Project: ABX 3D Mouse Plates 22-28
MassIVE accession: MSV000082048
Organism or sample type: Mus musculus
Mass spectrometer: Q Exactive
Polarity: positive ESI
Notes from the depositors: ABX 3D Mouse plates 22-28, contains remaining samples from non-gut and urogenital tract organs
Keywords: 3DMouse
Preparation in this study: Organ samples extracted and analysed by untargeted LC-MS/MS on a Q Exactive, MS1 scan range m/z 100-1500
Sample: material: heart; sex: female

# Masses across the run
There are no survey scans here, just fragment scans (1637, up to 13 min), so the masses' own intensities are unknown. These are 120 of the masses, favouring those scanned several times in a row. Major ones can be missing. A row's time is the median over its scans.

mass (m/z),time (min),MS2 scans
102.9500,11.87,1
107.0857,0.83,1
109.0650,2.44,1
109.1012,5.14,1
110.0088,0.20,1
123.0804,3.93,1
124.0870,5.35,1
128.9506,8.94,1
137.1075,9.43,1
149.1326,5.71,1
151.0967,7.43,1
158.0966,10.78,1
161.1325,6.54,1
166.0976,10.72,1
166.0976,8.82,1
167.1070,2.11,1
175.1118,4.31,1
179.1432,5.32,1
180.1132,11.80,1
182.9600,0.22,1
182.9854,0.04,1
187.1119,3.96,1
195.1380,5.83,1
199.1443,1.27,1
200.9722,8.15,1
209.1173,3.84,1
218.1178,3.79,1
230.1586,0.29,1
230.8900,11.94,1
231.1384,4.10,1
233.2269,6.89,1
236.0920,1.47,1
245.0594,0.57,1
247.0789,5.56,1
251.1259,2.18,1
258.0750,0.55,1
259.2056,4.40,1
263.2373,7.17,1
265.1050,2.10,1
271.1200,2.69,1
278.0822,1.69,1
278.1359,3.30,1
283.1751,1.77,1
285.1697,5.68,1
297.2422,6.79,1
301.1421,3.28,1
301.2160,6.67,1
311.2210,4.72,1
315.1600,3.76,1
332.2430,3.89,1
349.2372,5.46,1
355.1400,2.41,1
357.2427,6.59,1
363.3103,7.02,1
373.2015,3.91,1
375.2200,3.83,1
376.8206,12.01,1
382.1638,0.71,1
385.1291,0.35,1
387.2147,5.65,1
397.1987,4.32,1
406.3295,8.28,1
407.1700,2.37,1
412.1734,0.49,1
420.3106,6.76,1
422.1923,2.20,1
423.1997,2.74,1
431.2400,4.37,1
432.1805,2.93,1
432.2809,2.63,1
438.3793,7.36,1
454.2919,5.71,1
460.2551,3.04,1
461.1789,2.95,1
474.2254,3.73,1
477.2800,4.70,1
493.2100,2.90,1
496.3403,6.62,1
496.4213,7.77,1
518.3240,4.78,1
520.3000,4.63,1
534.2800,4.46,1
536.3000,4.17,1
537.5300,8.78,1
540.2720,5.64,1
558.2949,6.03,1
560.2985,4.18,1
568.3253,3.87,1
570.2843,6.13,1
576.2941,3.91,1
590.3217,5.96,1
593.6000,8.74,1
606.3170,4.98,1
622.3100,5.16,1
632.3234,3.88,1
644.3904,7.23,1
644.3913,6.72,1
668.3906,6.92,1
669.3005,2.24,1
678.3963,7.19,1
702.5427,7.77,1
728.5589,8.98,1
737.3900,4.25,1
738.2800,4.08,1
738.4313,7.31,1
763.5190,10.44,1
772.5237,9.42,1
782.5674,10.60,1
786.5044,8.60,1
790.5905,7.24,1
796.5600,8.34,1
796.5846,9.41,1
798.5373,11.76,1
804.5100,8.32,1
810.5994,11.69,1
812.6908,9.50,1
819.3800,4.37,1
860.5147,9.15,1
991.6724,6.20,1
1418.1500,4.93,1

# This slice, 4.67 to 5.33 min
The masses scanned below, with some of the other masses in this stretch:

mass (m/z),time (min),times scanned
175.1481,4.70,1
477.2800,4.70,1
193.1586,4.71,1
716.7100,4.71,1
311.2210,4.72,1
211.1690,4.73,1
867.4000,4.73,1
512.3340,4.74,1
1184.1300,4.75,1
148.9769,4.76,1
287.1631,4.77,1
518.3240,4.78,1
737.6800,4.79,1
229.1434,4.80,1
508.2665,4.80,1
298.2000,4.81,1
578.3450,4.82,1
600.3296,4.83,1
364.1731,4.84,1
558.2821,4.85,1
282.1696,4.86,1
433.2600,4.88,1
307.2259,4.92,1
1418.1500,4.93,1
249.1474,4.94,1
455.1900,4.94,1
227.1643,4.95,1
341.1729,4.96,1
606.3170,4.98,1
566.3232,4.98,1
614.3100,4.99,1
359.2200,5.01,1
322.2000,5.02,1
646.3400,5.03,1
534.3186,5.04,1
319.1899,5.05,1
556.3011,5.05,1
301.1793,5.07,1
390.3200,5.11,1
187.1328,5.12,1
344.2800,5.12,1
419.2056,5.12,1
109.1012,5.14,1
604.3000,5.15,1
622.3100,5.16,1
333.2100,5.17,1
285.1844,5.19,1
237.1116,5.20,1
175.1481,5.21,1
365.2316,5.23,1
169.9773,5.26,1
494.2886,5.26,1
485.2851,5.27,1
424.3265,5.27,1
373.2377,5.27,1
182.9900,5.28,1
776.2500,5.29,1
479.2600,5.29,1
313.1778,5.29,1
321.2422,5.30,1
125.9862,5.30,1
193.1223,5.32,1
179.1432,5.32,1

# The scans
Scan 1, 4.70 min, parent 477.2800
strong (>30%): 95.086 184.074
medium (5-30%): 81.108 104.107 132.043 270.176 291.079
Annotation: Low-mass fragments fit 104.107 C5H14NO+, 95.086 C7H11+. Often a marker: 104.107 (choline); isomers are possible.

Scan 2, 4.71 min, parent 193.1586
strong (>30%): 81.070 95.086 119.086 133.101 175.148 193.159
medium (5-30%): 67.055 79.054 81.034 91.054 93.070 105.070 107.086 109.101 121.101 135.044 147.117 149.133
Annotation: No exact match. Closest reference: 12-Hydroxy lauric acid, O=C(O)CCCCCCCCCCCO ([M+H-2H2O]+ 181.1587), shifted by +12.0000 (+C). That gives C13H21O+. The scaffold is a hypothesis.
Peak formulas, by exact mass:
  m/z 67.055 C5H7+ (loss of C8H14O)
  m/z 79.054 C6H7+ (loss of C7H14O)
  m/z 81.034 C5H5O+ (loss of C8H16)
  m/z 81.070 C6H9+ (loss of C7H12O)
  m/z 91.054 C7H7+ (loss of C6H14O)
  m/z 93.070 C7H9+ (loss of C6H12O)
  m/z 95.086 C7H11+ (loss of C6H10O)
  m/z 105.070 C8H9+ (loss of C5H12O)
  m/z 107.086 C8H11+ (loss of C5H10O)
  m/z 109.101 C8H13+ (loss of C5H8O)
  m/z 119.086 C9H11+ (loss of C4H10O)
  m/z 121.101 C9H13+ (loss of C4H8O)
  m/z 133.101 C10H13+ (loss of C3H8O)
  m/z 147.117 C11H15+ (loss of C2H6O)
  m/z 149.133 C11H17+ (loss of C2H4O)
  m/z 175.148 C13H19+ (loss of H2O)
  m/z 193.159 C13H21O+ (precursor)

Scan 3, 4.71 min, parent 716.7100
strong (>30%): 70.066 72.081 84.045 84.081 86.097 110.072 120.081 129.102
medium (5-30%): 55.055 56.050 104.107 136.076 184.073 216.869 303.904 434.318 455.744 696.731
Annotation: Low-mass fragments fit 136.076 C8H10NO+, 129.102 C6H13N2O+, 120.081 C8H10N+, 110.072 C5H8N3+, 104.107 C5H14NO+, 86.097 C5H12N+, 84.081 C5H10N+, 84.045 C4H6NO+, 72.081 C4H10N+, 70.066 C4H8N+, 56.050 C3H6N+, 55.055 C4H7+. Often a marker: 120.081 (phenylalanine immonium), 110.072 (histidine immonium), 84.081 (lysine or pipecolate immonium); isomers are possible. Candidate ion formulas, none certain: C51H90N+ 0.22.

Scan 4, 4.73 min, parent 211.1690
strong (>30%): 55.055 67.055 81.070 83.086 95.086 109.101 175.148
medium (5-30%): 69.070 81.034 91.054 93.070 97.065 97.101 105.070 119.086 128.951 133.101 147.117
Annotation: Probably FA 13:1;O, C13H24O3, as [M+H-H2O]+.
Peak formulas, by exact mass:
  m/z 55.055 C4H7+ (loss of C9H16O2)
  m/z 67.055 C5H7+ (loss of C8H16O2)
  m/z 69.070 C5H9+ (loss of C8H14O2)
  m/z 81.034 C5H5O+ (loss of C8H18O)
  m/z 81.070 C6H9+ (loss of C7H14O2)
  m/z 83.086 C6H11+ (loss of C7H12O2)
  m/z 91.054 C7H7+
  m/z 93.070 C7H9+ (loss of C6H14O2)
  m/z 95.086 C7H11+ (loss of C6H12O2)
  m/z 97.065 C6H9O+ (loss of C7H14O)
  m/z 97.101 C7H13+ (loss of C6H10O2)
  m/z 105.070 C8H9+
  m/z 109.101 C8H13+ (loss of C5H10O2)
  m/z 133.101 C10H13+
  m/z 147.117 C11H15+
  m/z 175.148 C13H19+ (loss of 2 H2O)

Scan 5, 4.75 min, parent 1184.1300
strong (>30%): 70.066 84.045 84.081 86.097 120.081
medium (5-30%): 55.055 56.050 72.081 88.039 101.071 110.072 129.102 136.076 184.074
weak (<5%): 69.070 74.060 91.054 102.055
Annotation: Low-mass fragments fit 136.076 C8H10NO+, 120.081 C8H10N+, 110.072 C5H8N3+, 101.071 C4H9N2O+, 88.039 C3H6NO2+, 86.097 C5H12N+, 84.081 C5H10N+, 84.045 C4H6NO+, 72.081 C4H10N+, 70.066 C4H8N+, 56.050 C3H6N+, 55.055 C4H7+. Often a marker: 136.076 (tyrosine immonium), 120.081 (phenylalanine immonium), 110.072 (histidine immonium); isomers are possible.

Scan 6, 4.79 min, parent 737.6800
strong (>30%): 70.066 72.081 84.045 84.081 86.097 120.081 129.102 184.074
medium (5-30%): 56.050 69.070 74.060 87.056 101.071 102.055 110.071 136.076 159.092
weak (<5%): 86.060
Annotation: Low-mass fragments fit 159.092 C10H11N2+, 136.076 C8H10NO+, 129.102 C6H13N2O+, 120.081 C8H10N+, 110.071 C5H8N3+, 102.055 C4H8NO2+, 101.071 C4H9N2O+, 87.056 C3H7N2O+, 86.097 C5H12N+, 84.081 C5H10N+, 84.045 C4H6NO+, 74.060 C3H8NO+, 72.081 C4H10N+, 70.066 C4H8N+, 69.070 C5H9+, 56.050 C3H6N+. Often a marker: 120.081 (phenylalanine immonium), 110.071 (histidine immonium), 84.081 (lysine or pipecolate immonium); isomers are possible. Candidate ion formulas, none certain: C45H89N2O5+ 0.12.

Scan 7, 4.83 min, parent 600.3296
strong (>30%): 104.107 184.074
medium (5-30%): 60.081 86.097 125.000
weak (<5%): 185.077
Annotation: Composition C28H52NNaO9P+; not identified further. Likely class: Glycerophospholipids. This ion alone may not settle the call.
Peak formulas, by exact mass:
  m/z 60.081 C3H10N+
  m/z 86.097 C5H12N+
  m/z 104.107 C5H14NO+

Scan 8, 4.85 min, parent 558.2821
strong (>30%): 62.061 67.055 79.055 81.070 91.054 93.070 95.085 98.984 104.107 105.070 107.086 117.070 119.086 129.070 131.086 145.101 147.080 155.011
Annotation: Candidate ion formulas, none certain: C27H45NO9P+ 0.59. If right, neutral C27H44NO9P, [M+H]+. Assuming C27H45NO9P+: fragments: 155.011 C3H8O5P+, 147.080 C10H11O+, 145.101 C11H13+, 131.086 C10H11+, 129.070 C10H9+, 119.086 C9H11+, 117.070 C9H9+, 107.086 C8H11+, 105.070 C8H9+, 104.107 C5H14NO+, 98.984 H4O4P+, 95.085 C7H11+, 93.070 C7H9+, 91.054 C7H7+, 81.070 C6H9+, 79.055 C6H7+, 67.055 C5H7+, 62.061 C2H8NO+.

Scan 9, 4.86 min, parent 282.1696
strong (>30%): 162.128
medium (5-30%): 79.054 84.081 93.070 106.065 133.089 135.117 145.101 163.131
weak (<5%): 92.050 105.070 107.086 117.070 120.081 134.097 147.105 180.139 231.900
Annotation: C15H24NO4+; most likely C15H23NO4 as [M+H]+. No structure assigned. Likely class: Carboxylic acids and derivatives.
Peak formulas, by exact mass:
  m/z 79.054 C6H7+
  m/z 84.081 C5H10N+ (loss of C10H14O4)
  m/z 93.070 C7H9+ (loss of C8H15NO4)
  m/z 106.065 C7H8N+ (loss of C8H16O4)
  m/z 107.086 C8H11+ (loss of C7H13NO4)
  m/z 120.081 C8H10N+ (loss of C7H14O4)
  m/z 135.117 C10H15+ (loss of C5H9NO4)
  m/z 145.101 C11H13+ (loss of C4H11NO4)
  m/z 162.128 C11H16N+ (loss of C4H8O4)

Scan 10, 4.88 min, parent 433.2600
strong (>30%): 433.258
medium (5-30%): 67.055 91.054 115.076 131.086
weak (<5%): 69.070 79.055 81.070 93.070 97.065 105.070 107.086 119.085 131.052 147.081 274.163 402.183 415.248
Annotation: Mass differences fit H2O to 415.248. Low-mass fragments fit 131.086 C10H11+, 119.085 C9H11+, 115.076 C6H11O2+, 107.086 C8H11+, 105.070 C8H9+, 97.065 C6H9O+, 93.070 C7H9+, 91.054 C7H7+, 81.070 C6H9+, 79.055 C6H7+, 69.070 C5H9+, 67.055 C5H7+. Often a marker: 91.054 (benzyl or tropylium); isomers are possible. Candidate ion formulas, none certain: C26H33N4O2+ 0.38.

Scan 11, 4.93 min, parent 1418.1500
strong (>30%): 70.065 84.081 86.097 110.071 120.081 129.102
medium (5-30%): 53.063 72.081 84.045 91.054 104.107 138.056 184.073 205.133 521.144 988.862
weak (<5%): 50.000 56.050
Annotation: Low-mass fragments fit 138.056 C7H8NO2+, 129.102 C6H13N2O+, 120.081 C8H10N+, 110.071 C5H8N3+, 104.107 C5H14NO+, 91.054 C7H7+, 86.097 C5H12N+, 84.081 C5H10N+, 84.045 C4H6NO+, 72.081 C4H10N+, 70.065 C4H8N+. Often a marker: 120.081 (phenylalanine immonium), 110.071 (histidine immonium), 84.081 (lysine or pipecolate immonium); isomers are possible.

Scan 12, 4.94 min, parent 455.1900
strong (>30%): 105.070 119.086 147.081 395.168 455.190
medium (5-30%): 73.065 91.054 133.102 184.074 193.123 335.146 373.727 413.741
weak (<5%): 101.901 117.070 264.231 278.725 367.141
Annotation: C20H32NaO10+; most likely C20H32O10 as [M+Na]+. No structure assigned.
Peak formulas, by exact mass:
  m/z 73.065 C4H9O+
  m/z 91.054 C7H7+
  m/z 105.070 C8H9+
  m/z 117.070 C9H9+
  m/z 119.086 C9H11+
  m/z 133.102 C10H13+
  m/z 147.081 C10H11O+
  m/z 193.123 C12H17O2+
  m/z 335.146 C16H24NaO6+ (loss of C4H8O4)
  m/z 367.141 C18H23O8+
  m/z 395.168 C18H28NaO8+ (loss of C2H4O2)
  m/z 455.190 C20H32NaO10+ (precursor)

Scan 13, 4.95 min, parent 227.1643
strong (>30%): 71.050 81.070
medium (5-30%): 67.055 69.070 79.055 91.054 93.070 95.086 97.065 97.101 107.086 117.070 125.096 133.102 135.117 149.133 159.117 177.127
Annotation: Tentatively the lipid FA 12:2;O methyl ester (C13H22O3, [M+H]+).
Peak formulas, by exact mass:
  m/z 67.055 C5H7+ (loss of C8H16O3)
  m/z 69.070 C5H9+ (loss of C8H14O3)
  m/z 71.050 C4H7O+ (loss of C9H16O2)
  m/z 79.055 C6H7+ (loss of C7H16O3)
  m/z 81.070 C6H9+ (loss of C7H14O3)
  m/z 91.054 C7H7+
  m/z 93.070 C7H9+ (loss of C6H14O3)
  m/z 95.086 C7H11+ (loss of C6H12O3)
  m/z 97.065 C6H9O+ (loss of C7H14O2)
  m/z 97.101 C7H13+ (loss of C6H10O3)
  m/z 107.086 C8H11+ (loss of C5H12O3)
  m/z 117.070 C9H9+
  m/z 125.096 C8H13O+ (loss of C5H10O2)
  m/z 133.102 C10H13+
  m/z 135.117 C10H15+ (loss of C3H8O3)
  m/z 149.133 C11H17+ (loss of C2H6O3)
  m/z 159.117 C12H15+
  m/z 177.127 C12H17O+

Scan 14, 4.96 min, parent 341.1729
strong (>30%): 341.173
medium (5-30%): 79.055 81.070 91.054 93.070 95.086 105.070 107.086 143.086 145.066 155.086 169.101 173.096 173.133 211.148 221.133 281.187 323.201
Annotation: Ion formula probably C19H26NaO4+.
Peak formulas, by exact mass:
  m/z 79.055 C6H7+
  m/z 81.070 C6H9+
  m/z 91.054 C7H7+
  m/z 93.070 C7H9+
  m/z 95.086 C7H11+
  m/z 105.070 C8H9+
  m/z 107.086 C8H11+
  m/z 143.086 C11H11+ (loss of C8H15NaO4)
  m/z 145.066 C10H9O+ (loss of C9H17NaO3)
  m/z 155.086 C12H11+ (loss of C7H15NaO4)
  m/z 169.101 C13H13+ (loss of C6H13NaO4)
  m/z 173.096 C12H13O+ (loss of C7H13NaO3)
  m/z 173.133 C13H17+ (loss of C6H9NaO4)
  m/z 211.148 C16H19+ (loss of C3H7NaO4)
  m/z 221.133 C17H17+
  m/z 341.173 C19H26NaO4+ (precursor)
Possible structures for C19H26O4 [M+Na]+ (probability):
  CC12CCC3C(CC=C4CC(O)CCC43C=O)C1CC(O)C2=O (0.07)
  CC12CCC3C(C(=O)C=C4CC(O)CCC43C)C1CC(O)C2=O (0.03)
  not listed (0.90)

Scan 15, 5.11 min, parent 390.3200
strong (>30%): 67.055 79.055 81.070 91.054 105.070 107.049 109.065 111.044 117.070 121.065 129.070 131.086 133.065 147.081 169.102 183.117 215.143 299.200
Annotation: Low-mass fragments fit 169.102 C13H13+, 131.086 C10H11+, 129.070 C10H9+, 121.065 C8H9O+, 117.070 C9H9+, 109.065 C7H9O+, 107.049 C7H7O+, 105.070 C8H9+, 91.054 C7H7+, 81.070 C6H9+, 79.055 C6H7+, 67.055 C5H7+. Often a marker: 91.054 (benzyl or tropylium); isomers are possible. Candidate ion formulas, none certain: C21H44NO5+ 0.31.

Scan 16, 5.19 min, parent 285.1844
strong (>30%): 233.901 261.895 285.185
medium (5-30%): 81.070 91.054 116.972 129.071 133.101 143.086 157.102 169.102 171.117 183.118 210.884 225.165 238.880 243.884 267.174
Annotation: Composition C19H25O2+; not identified further.

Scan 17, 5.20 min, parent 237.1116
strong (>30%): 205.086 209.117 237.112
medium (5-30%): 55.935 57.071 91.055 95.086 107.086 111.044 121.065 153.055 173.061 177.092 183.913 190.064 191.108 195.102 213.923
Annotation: C13H17O4+; most likely C13H16O4 as [M+H]+. No structure assigned.
Peak formulas, by exact mass:
  m/z 57.071 C4H9+ (loss of C9H8O4)
  m/z 91.055 C7H7+ (loss of C6H10O4)
  m/z 95.086 C7H11+ (loss of C6H6O4)
  m/z 107.086 C8H11+ (loss of C5H6O4)
  m/z 111.044 C6H7O2+ (loss of C7H10O2)
  m/z 121.065 C8H9O+ (loss of C5H8O3)
  m/z 153.055 C8H9O3+ (loss of C5H8O)
  m/z 173.061 C11H9O2+
  m/z 177.092 C11H13O2+ (loss of C2H4O2)
  m/z 191.108 C12H15O2+ (loss of CH2O2)
  m/z 195.102 C11H15O3+ (loss of C2H2O)
  m/z 205.086 C12H13O3+ (loss of CH4O)
  m/z 209.117 C12H17O3+ (loss of CO)
  m/z 237.112 C13H17O4+ (precursor)
Possible structures for C13H16O4 [M+H]+ (probability):
  COC1=C(OC)C(=O)C(CC=C(C)C)=CC1=O (0.33)
  COC1=C(O)C(=O)C(C)=C(CC=C(C)C)C1=O (0.06)
  CC=CCC1=C(C)C(=O)C(OC)=C(OC)C1=O (0.05)
  not listed (0.56)

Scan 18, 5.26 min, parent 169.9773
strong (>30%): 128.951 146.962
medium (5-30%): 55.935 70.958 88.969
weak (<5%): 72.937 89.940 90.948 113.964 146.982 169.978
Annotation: Reads as inorganic or metal-containing ion.

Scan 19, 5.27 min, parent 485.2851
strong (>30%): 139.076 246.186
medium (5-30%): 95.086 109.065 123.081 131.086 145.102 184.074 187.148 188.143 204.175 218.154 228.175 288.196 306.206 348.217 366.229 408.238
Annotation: C24H41N2O8+; most likely C24H37NO8 as [M+NH4]+. No structure assigned.
Peak formulas, by exact mass:
  m/z 95.086 C7H11+
  m/z 109.065 C7H9O+
  m/z 123.081 C8H11O+
  m/z 131.086 C10H11+
  m/z 139.076 C8H11O2+
  m/z 145.102 C11H13+
  m/z 187.148 C14H19+
  m/z 188.143 C13H18N+
  m/z 204.175 C14H22N+
  m/z 218.154 C14H20NO+
  m/z 228.175 C16H22N+
  m/z 246.186 C16H24NO+
  m/z 288.196 C18H26NO2+ (loss of C6H15NO6)
  m/z 306.206 C18H28NO3+ (loss of C6H13NO5)
  m/z 348.217 C20H30NO4+ (loss of C4H11NO4)
  m/z 366.229 C20H32NO5+ (loss of C4H9NO3)
  m/z 408.238 C22H34NO6+ (loss of C2H7NO2)

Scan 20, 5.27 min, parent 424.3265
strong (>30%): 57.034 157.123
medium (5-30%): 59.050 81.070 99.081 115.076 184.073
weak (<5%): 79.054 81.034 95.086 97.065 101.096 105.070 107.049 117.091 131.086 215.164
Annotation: Tentatively C=CCOCC(C)OCC(C)OCC(C)OCC(C)OCC(C)OCC(C)O (C21H42O7, [M+NH4]+). Likely class: Organooxygen compounds.
Peak formulas, by exact mass:
  m/z 57.034 C3H5O+
  m/z 59.050 C3H7O+
  m/z 81.070 C6H9+
  m/z 99.081 C6H11O+
  m/z 115.076 C6H11O2+
  m/z 157.123 C9H17O2+
Possible structures for C21H42O7 [M+NH4]+ (probability):
  C=CCOCC(C)OCC(C)OCC(C)OCC(C)OCC(C)OCC(C)O (0.60)
  C=CCOC(C)COC(C)COC(C)COC(C)COC(C)COC(C)CO (in silico) (0.03)
  not listed (0.37)

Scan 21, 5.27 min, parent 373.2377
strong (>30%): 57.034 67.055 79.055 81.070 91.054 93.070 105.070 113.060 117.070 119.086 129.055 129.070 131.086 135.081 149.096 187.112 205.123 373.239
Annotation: [M+H]+ of C23H32O4; a weak lead is Prorenoate, CC12CCC(=O)C=C1C1CC1C1C2CCC2(C)C1CCC2(O)CCC(=O)O or something close to it.
Peak formulas, by exact mass:
  m/z 57.034 C3H5O+
  m/z 67.055 C5H7+
  m/z 79.055 C6H7+
  m/z 81.070 C6H9+
  m/z 91.054 C7H7+
  m/z 93.070 C7H9+
  m/z 105.070 C8H9+
  m/z 113.060 C6H9O2+
  m/z 117.070 C9H9+
  m/z 119.086 C9H11+
  m/z 129.055 C6H9O3+
  m/z 129.070 C10H9+
  m/z 131.086 C10H11+
  m/z 135.081 C9H11O+
  m/z 149.096 C10H13O+
  m/z 187.112 C13H15O+ (loss of C10H18O3)
  m/z 205.123 C13H17O2+ (loss of C10H16O2)
  m/z 373.239 C23H33O4+ (precursor)
Possible structures for C23H32O4 [M+H]+ (probability):
  Prorenoate, CC12CCC(=O)C=C1C1CC1C1C2CCC2(C)C1CCC2(O)CCC(=O)O (0.43)
  not listed (0.57)

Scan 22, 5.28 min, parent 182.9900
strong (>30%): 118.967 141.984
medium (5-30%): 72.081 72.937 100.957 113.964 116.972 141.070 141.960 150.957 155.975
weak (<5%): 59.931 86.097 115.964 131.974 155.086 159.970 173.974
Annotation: Reads as inorganic or metal-containing ion.

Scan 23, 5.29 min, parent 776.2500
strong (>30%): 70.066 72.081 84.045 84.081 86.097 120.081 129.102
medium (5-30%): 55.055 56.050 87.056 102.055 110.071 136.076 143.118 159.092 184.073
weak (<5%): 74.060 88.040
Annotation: Low-mass fragments fit 159.092 C10H11N2+, 143.118 C7H15N2O+, 136.076 C8H10NO+, 120.081 C8H10N+, 110.071 C5H8N3+, 102.055 C4H8NO2+, 87.056 C3H7N2O+, 86.097 C5H12N+, 84.081 C5H10N+, 84.045 C4H6NO+, 72.081 C4H10N+, 70.066 C4H8N+, 56.050 C3H6N+, 55.055 C4H7+. Often a marker: 120.081 (phenylalanine immonium), 110.071 (histidine immonium), 84.081 (lysine or pipecolate immonium); isomers are possible.

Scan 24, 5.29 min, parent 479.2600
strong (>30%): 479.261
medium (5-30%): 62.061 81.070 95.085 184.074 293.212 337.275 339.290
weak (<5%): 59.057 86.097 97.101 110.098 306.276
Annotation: Low-mass fragments fit 97.101 C7H13+, 95.085 C7H11+, 86.097 C5H12N+, 81.070 C6H9+, 62.061 C2H8NO+.

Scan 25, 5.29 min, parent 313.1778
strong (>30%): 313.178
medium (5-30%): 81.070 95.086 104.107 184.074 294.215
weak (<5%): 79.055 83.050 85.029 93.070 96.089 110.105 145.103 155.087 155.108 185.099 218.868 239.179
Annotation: Mass differences fit C2H2O3 to 239.179. Low-mass fragments fit 155.108 C9H15O2+, 104.107 C5H14NO+, 95.086 C7H11+, 93.070 C7H9+, 85.029 C4H5O2+, 83.050 C5H7O+, 81.070 C6H9+, 79.055 C6H7+. Often a marker: 104.107 (choline); isomers are possible.

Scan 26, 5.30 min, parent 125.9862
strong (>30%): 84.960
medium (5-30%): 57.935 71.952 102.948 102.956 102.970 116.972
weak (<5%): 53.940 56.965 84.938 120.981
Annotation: Reads as inorganic or metal-containing ion.

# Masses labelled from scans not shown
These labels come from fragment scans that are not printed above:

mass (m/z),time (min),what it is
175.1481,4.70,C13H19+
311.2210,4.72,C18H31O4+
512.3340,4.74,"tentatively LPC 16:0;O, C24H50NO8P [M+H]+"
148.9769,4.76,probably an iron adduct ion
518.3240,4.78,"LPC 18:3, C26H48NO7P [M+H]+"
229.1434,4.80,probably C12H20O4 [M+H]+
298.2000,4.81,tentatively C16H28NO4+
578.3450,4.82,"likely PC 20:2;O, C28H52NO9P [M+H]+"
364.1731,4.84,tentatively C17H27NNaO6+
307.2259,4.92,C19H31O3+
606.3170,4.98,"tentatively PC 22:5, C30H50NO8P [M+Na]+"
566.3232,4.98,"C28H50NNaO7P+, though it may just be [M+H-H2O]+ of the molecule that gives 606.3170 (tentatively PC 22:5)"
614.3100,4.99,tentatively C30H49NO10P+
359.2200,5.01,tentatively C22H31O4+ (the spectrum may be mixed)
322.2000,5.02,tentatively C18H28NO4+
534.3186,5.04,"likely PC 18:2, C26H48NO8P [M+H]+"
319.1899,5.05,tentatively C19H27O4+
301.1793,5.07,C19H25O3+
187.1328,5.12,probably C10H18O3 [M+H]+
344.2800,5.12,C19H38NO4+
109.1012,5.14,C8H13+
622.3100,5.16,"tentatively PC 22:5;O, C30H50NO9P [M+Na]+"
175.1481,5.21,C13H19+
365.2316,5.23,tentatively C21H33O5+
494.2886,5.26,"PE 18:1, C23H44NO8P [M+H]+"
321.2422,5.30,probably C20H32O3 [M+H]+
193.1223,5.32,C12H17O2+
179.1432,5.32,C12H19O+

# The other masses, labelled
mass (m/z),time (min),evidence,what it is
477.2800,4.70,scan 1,unassigned
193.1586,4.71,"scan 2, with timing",probably [M+H-2H2O]+ of the molecule that gives 211.1690 (likely FA 13:1;O)
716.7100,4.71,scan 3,unassigned
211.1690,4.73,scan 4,"likely FA 13:1;O, C13H24O3 [M+H-H2O]+"
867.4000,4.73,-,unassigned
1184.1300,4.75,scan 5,unassigned
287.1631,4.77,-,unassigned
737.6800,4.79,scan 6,unassigned
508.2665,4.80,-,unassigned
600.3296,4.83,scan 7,probably C28H52NNaO9P+
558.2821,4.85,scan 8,unassigned
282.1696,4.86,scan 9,probably C15H23NO4 [M+H]+
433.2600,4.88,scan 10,unassigned
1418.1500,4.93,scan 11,unassigned
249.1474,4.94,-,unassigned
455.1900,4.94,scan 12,probably C20H32O10 [M+Na]+
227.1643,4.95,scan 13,"tentatively FA 12:2;O methyl ester, C13H22O3 [M+H]+"
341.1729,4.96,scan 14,tentatively C19H26NaO4+
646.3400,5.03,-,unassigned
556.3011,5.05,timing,probably [M+Na]+ of the molecule that gives 534.3186 (likely PC 18:2)
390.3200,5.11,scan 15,unassigned
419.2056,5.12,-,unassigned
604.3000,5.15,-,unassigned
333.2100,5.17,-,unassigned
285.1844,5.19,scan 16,probably C19H25O2+
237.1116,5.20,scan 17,probably C13H16O4 [M+H]+
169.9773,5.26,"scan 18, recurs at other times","probably an inorganic or metal-containing ion (perhaps background, or a peak's tail)"
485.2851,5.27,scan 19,probably C24H37NO8 [M+NH4]+
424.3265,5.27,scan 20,"tentatively C=CCOCC(C)OCC(C)OCC(C)OCC(C)OCC(C)OCC(C)O, C21H42O7 [M+NH4]+, usually a lab contaminant"
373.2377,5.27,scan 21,"tentatively Prorenoate or an isomer, C23H32O4 [M+H]+"
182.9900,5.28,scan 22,probably an inorganic or metal-containing ion
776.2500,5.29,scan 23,unassigned
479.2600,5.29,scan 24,unassigned
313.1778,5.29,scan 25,unassigned
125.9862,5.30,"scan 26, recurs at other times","probably an inorganic or metal-containing ion (perhaps background, or a peak's tail)"

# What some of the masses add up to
- At 4.73 min, 2 masses probably come from one molecule, likely FA 13:1;O (C13H24O3): 211.1690 [M+H-H2O]+ and 193.1586 [M+H-2H2O]+.
- At 5.04 min, 2 masses probably come from one molecule, likely PC 18:2 (C26H48NO8P): 534.3186 [M+H]+ and 556.3011 [M+Na]+.